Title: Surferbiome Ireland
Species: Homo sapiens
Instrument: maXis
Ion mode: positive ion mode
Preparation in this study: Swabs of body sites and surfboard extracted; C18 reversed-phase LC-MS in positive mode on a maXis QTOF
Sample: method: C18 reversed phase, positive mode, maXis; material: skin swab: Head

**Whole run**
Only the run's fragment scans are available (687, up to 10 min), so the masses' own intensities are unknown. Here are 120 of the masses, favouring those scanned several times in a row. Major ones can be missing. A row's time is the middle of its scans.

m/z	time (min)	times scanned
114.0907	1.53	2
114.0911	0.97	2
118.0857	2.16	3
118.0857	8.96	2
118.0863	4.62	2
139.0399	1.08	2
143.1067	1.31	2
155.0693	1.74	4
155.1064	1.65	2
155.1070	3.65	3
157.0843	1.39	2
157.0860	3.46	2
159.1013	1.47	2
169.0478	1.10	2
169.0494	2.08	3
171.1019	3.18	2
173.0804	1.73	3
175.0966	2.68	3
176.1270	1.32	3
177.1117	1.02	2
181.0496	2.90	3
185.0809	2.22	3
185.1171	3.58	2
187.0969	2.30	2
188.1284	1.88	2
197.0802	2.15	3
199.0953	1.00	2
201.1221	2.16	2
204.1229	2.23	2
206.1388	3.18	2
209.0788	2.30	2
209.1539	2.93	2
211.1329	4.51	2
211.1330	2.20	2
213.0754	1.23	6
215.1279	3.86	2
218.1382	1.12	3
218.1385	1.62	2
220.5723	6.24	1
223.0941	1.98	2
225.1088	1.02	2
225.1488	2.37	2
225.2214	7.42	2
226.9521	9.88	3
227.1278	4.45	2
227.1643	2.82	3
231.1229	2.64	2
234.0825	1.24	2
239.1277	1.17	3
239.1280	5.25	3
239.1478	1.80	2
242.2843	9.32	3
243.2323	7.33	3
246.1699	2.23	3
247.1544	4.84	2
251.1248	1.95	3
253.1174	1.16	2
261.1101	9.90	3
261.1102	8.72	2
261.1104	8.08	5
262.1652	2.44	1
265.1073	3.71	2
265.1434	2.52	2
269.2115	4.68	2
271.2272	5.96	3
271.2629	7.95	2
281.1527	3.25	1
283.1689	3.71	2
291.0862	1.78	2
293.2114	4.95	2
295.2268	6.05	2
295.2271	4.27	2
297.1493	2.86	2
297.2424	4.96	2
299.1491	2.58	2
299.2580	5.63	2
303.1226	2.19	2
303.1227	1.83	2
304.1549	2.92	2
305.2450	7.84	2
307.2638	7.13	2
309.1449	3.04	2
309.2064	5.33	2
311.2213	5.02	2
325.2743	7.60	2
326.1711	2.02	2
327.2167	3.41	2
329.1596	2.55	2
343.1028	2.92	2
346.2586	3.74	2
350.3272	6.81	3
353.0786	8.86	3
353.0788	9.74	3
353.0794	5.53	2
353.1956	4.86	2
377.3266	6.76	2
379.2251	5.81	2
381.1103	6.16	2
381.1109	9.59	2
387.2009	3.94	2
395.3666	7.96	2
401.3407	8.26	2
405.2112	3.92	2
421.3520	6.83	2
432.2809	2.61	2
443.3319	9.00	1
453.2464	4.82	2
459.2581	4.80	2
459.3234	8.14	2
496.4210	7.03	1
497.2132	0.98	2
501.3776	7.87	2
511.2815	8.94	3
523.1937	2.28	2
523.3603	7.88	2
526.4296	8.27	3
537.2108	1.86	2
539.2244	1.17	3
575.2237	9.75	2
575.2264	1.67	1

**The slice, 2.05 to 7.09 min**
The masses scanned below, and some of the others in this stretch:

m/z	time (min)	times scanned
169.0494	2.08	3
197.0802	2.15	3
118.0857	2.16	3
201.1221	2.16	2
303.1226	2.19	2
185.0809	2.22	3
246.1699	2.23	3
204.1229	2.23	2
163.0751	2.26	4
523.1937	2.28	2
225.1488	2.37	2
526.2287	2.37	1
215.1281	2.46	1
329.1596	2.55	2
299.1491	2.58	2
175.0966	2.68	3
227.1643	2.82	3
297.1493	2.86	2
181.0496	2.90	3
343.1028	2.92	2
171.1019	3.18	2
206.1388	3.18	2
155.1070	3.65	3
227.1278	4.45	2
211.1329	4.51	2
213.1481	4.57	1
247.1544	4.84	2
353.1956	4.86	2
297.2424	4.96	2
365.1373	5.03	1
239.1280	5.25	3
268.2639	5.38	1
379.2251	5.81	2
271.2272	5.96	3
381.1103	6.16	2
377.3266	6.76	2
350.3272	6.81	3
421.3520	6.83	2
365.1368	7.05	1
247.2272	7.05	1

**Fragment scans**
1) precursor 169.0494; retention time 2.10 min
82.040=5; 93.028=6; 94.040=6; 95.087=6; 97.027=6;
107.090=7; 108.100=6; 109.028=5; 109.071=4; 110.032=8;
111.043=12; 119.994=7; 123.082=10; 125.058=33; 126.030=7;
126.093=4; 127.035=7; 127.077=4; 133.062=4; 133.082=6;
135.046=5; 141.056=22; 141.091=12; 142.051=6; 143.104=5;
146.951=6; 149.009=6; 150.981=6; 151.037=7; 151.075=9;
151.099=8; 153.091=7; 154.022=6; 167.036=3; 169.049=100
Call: Ion formula C8H9O4+; adduct and structure open. A better scan would help confirm this.

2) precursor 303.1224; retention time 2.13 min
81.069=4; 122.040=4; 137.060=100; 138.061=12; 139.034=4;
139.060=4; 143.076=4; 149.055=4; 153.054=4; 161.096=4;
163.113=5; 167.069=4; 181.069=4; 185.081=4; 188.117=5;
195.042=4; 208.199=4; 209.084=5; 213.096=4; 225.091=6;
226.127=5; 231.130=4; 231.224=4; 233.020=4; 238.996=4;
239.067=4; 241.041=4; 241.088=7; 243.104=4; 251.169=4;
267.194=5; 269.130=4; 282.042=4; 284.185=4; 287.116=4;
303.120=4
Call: Tentative composition C17H19O5+. Estimated probability 0.59.
Annotated peaks:
- 137.060: C8H9O2+
- 153.054: C8H9O3+
- 185.081: C9H13O4+
- 225.091: C15H13O2+ loss of C2H6O3
- 303.120: precursor

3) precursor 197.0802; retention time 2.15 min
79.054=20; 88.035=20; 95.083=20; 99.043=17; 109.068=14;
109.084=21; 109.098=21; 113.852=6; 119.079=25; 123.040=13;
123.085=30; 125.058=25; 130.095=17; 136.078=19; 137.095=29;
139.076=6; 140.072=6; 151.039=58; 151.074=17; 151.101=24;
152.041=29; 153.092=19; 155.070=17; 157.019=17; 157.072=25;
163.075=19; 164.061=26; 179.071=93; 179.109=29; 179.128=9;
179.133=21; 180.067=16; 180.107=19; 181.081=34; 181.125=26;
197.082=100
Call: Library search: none. No confident formula. Mass differences fit C2H2O to 155.070, CH2O2 to 151.074. By mass alone: 153.092 C9H13O2+, 139.076 C8H11O2+, 79.054 C6H7+.

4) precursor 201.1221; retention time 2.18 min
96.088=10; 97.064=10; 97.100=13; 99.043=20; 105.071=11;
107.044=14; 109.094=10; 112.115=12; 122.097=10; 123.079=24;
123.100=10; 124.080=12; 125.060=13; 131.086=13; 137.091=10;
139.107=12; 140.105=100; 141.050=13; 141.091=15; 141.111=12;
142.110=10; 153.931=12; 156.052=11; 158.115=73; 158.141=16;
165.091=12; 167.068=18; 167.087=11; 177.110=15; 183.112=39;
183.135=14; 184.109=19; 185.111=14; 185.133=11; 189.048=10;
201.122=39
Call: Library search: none. No confident formula. Mass differences fit H2O to 183.112, HNCO to 158.115. By mass alone: 141.091 C8H13O2+, 125.060 C7H9O2+, 122.097 C8H12N+.

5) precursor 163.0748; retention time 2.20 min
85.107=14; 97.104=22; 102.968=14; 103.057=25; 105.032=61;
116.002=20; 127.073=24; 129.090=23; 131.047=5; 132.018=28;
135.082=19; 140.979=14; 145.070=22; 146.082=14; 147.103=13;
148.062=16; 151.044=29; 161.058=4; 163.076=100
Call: Tentative composition C10H11O2+. A better scan would help confirm this. Some main peaks are unassigned, so the spectrum may be mixed.

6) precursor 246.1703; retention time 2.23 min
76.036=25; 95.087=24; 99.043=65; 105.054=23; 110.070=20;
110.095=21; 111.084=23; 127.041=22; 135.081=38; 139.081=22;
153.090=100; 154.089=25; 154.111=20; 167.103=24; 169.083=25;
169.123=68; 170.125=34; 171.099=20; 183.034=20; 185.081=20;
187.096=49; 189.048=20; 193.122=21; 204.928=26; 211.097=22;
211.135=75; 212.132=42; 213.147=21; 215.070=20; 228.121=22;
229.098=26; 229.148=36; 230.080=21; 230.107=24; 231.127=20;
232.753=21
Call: Ion formula C12H24NO4+; adduct and structure open. A better scan would help confirm this. Some main peaks are unassigned, so the spectrum may be mixed.

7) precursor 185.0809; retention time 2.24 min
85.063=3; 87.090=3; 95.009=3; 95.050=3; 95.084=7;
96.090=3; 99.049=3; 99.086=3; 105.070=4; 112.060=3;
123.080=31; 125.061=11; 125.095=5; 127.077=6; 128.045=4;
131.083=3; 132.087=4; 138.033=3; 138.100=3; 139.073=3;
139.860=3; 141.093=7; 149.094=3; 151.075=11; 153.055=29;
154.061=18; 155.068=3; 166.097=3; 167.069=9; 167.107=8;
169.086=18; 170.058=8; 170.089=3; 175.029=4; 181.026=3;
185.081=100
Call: Ion C9H13O4+, likely [M+H]+ of C9H12O4; structure open.

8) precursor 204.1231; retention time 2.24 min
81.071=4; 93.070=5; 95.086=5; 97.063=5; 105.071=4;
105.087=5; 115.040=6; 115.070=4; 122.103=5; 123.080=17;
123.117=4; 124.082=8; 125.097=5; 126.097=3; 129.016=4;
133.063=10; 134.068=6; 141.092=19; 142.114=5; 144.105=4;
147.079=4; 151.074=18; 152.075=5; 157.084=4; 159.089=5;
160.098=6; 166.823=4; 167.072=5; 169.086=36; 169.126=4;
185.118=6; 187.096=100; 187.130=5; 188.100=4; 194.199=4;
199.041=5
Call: Ion C9H18NO4+, likely [M+NH4]+ of C9H14O4; structure open. A better scan would help confirm this. Estimated probability 0.92.
Annotated peaks:
- 81.071: C6H9+
- 93.070: C7H9+
- 95.086: C7H11+
- 105.071: C8H9+
- 123.080: C8H11O+
- 151.074: C9H11O2+ loss of 2 H2O + NH3
- 169.086: C9H13O3+ loss of H2O + NH3
- 187.096: C9H15O4+ loss of NH3

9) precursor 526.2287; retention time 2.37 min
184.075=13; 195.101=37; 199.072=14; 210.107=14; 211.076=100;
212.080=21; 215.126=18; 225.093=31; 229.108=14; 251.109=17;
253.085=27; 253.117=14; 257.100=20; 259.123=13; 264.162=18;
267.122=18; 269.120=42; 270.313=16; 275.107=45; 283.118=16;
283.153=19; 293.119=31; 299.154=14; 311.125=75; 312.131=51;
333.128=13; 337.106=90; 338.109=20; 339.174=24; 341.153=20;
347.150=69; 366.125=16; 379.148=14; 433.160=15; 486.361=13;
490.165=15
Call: Tentative composition C25H36NO11+. Estimated probability 0.79.
Annotated peaks:
- 195.101: C11H15O3+
- 211.076: C14H11O2+
- 229.108: C11H17O5+
- 253.085: C16H13O3+
- 267.122: C14H19O5+
- 269.120: C20H15N+•
- 275.107: C19H15O2+
- 283.118: C14H19O6+
- 283.153: C15H23O5+
- 312.131: C11H22NO9+
- 347.150: C19H23O6+
- 379.148: C15H25NO10+•
- 433.160: C18H27NO11+•

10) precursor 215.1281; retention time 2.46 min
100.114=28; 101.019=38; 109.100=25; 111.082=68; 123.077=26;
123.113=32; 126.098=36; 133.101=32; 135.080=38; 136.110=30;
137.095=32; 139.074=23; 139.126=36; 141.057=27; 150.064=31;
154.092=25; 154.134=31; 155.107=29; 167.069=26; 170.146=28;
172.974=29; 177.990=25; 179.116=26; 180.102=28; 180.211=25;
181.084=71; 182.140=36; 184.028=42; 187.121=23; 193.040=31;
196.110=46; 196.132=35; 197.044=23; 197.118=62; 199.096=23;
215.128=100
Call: Tentative composition C11H19O4+. Some main peaks are unassigned, so the spectrum may be mixed.

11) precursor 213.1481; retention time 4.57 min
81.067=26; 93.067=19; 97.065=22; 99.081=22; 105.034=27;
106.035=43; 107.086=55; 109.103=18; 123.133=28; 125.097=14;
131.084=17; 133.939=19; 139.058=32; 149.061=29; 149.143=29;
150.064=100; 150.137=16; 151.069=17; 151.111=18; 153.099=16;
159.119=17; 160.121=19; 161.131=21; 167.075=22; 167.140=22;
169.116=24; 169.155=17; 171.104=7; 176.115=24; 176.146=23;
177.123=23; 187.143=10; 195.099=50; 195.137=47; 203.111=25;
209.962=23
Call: Tentative composition C12H21O3+. Some main peaks are unassigned, so the spectrum may be mixed.

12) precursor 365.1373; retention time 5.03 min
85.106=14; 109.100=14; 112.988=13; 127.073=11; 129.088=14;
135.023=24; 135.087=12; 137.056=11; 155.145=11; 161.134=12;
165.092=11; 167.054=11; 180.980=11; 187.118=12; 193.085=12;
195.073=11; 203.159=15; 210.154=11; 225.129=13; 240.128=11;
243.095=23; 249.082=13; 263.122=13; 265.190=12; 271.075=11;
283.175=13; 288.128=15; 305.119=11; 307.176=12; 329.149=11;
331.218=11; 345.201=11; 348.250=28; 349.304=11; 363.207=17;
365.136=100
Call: Ion formula C20H22NaO5+; adduct and structure open. Another ion of the same compound would help confirm this. Some main peaks are unassigned, so the spectrum may be mixed.

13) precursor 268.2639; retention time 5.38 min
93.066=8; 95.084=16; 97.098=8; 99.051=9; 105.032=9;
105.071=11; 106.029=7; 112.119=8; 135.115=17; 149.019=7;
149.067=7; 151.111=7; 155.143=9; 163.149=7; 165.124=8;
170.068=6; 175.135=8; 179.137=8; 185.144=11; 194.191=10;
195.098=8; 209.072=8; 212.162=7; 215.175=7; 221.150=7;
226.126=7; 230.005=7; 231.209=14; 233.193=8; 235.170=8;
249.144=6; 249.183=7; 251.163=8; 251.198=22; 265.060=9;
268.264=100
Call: Tentative composition C17H34NO+.

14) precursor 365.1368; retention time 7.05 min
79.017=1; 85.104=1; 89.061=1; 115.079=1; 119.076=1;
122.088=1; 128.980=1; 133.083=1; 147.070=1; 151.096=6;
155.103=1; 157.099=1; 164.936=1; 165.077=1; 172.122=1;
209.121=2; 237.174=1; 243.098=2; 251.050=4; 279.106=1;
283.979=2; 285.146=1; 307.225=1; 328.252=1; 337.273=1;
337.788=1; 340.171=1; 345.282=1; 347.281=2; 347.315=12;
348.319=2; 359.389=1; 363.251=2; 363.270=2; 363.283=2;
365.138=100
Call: Ion formula C20H22NaO5+; adduct and structure open. Another ion of the same compound would help confirm this.

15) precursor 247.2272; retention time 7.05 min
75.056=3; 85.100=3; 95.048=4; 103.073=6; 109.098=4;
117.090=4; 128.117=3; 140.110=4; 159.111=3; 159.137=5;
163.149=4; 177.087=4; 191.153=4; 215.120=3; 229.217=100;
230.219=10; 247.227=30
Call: Tentative composition C14H31O3+. A better scan would help confirm this. Estimated probability 0.89.
Annotated peaks:
- 163.149: C12H19+
- 229.217: C14H29O2+ loss of H2O
- 247.227: precursor

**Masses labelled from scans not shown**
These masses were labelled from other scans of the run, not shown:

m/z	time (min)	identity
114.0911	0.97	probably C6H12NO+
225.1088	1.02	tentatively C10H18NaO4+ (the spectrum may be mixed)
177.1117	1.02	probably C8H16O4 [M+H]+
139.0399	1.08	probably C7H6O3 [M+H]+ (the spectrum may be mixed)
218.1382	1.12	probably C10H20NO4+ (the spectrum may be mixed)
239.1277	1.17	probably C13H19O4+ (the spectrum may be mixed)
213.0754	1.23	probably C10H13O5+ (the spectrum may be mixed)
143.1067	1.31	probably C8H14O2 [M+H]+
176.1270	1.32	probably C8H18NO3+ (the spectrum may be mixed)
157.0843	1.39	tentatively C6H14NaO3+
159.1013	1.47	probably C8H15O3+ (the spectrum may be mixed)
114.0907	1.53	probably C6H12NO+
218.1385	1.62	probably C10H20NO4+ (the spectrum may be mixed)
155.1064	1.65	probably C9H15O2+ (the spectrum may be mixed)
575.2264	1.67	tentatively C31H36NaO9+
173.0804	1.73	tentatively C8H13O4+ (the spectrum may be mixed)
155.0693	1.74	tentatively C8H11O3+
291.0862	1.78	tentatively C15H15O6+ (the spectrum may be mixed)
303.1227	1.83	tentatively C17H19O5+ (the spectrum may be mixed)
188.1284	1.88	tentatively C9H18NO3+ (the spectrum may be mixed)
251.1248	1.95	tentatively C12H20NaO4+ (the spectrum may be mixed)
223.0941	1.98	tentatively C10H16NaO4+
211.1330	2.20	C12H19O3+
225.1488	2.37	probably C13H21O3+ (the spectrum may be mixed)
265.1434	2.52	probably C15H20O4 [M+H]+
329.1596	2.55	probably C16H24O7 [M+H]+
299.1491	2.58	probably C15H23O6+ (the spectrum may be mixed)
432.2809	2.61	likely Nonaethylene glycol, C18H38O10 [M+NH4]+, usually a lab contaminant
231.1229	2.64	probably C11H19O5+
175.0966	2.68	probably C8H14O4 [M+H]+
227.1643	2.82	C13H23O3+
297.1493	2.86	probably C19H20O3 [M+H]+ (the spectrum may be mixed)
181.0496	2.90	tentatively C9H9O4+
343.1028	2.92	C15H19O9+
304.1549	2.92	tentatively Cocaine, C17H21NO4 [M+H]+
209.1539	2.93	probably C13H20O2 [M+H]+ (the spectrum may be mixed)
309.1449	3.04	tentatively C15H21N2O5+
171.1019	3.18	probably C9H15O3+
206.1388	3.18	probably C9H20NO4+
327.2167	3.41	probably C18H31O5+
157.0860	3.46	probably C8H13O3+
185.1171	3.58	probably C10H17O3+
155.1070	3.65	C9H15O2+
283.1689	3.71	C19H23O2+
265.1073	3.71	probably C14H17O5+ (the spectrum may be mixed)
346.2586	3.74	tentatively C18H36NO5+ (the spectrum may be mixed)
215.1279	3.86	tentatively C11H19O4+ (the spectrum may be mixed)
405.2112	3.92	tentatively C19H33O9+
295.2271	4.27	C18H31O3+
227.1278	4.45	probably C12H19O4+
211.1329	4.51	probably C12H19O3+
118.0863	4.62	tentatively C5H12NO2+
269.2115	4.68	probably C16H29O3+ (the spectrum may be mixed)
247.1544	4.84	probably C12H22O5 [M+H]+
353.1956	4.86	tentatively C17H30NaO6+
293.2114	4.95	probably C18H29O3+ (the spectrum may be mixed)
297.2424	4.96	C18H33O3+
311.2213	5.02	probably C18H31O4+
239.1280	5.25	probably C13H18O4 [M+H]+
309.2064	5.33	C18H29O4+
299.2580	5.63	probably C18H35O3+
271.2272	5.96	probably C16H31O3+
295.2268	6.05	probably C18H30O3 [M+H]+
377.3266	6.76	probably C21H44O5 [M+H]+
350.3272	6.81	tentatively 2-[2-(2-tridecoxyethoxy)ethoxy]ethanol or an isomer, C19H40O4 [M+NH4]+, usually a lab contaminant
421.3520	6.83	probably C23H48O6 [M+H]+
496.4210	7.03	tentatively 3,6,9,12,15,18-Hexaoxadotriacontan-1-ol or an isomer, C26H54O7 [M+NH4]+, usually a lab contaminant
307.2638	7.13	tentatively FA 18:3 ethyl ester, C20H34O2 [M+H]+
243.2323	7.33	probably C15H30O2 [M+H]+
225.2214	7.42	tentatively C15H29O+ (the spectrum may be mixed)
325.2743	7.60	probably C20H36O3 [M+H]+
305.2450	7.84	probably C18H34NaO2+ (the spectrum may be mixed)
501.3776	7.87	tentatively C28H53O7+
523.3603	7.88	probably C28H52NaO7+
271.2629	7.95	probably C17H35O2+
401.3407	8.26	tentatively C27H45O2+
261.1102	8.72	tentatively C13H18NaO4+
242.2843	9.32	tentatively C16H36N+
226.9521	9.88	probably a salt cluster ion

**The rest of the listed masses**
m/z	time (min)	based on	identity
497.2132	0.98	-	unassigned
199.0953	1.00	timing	probably [M+Na]+ of the molecule that gives 177.1117 (C8H16O4)
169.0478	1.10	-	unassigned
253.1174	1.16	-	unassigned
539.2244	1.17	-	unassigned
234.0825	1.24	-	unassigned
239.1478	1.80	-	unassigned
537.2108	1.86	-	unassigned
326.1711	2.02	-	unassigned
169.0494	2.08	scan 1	probably C8H9O4+
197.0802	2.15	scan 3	unassigned
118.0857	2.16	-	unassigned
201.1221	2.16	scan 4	unassigned
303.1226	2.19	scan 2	tentatively C17H19O5+
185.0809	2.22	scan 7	probably C9H12O4 [M+H]+
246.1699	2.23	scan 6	probably C12H24NO4+ (the spectrum may be mixed)
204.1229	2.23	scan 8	probably C9H14O4 [M+NH4]+
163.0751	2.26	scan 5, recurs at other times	tentatively C10H11O2+ (the spectrum may be mixed) (perhaps background, or a peak's tail)
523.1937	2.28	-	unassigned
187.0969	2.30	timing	probably [M+H]+ of the molecule that gives 204.1229 (C9H14O4)
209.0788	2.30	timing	probably [M+Na]+ of the molecule that gives 204.1229 (C9H14O4)
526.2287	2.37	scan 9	tentatively C25H36NO11+
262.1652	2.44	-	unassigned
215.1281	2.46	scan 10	tentatively C11H19O4+ (the spectrum may be mixed)
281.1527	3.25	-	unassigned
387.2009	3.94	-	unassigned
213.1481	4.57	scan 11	tentatively C12H21O3+ (the spectrum may be mixed)
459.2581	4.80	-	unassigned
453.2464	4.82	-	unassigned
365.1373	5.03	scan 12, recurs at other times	probably C20H22NaO5+ (the spectrum may be mixed) (perhaps background, or a peak's tail)
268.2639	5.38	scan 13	tentatively C17H34NO+
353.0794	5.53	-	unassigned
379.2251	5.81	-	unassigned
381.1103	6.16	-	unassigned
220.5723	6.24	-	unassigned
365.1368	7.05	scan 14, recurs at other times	probably C20H22NaO5+ (perhaps background, or a peak's tail)
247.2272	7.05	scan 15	tentatively C14H31O3+
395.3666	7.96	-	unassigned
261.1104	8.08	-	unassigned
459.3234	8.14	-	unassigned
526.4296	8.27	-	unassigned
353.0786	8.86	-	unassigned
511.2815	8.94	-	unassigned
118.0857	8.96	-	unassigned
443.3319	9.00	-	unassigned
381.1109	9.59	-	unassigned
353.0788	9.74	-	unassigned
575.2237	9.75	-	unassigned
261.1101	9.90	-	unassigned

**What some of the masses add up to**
- At 1.02 min, 2 masses probably come from one molecule, C8H16O4: 177.1117 [M+H]+ and 199.0953 [M+Na]+.
- At 2.23 min, 3 masses probably come from one molecule, C9H14O4: 204.1229 [M+NH4]+, 187.0969 [M+H]+ and 209.0788 [M+Na]+.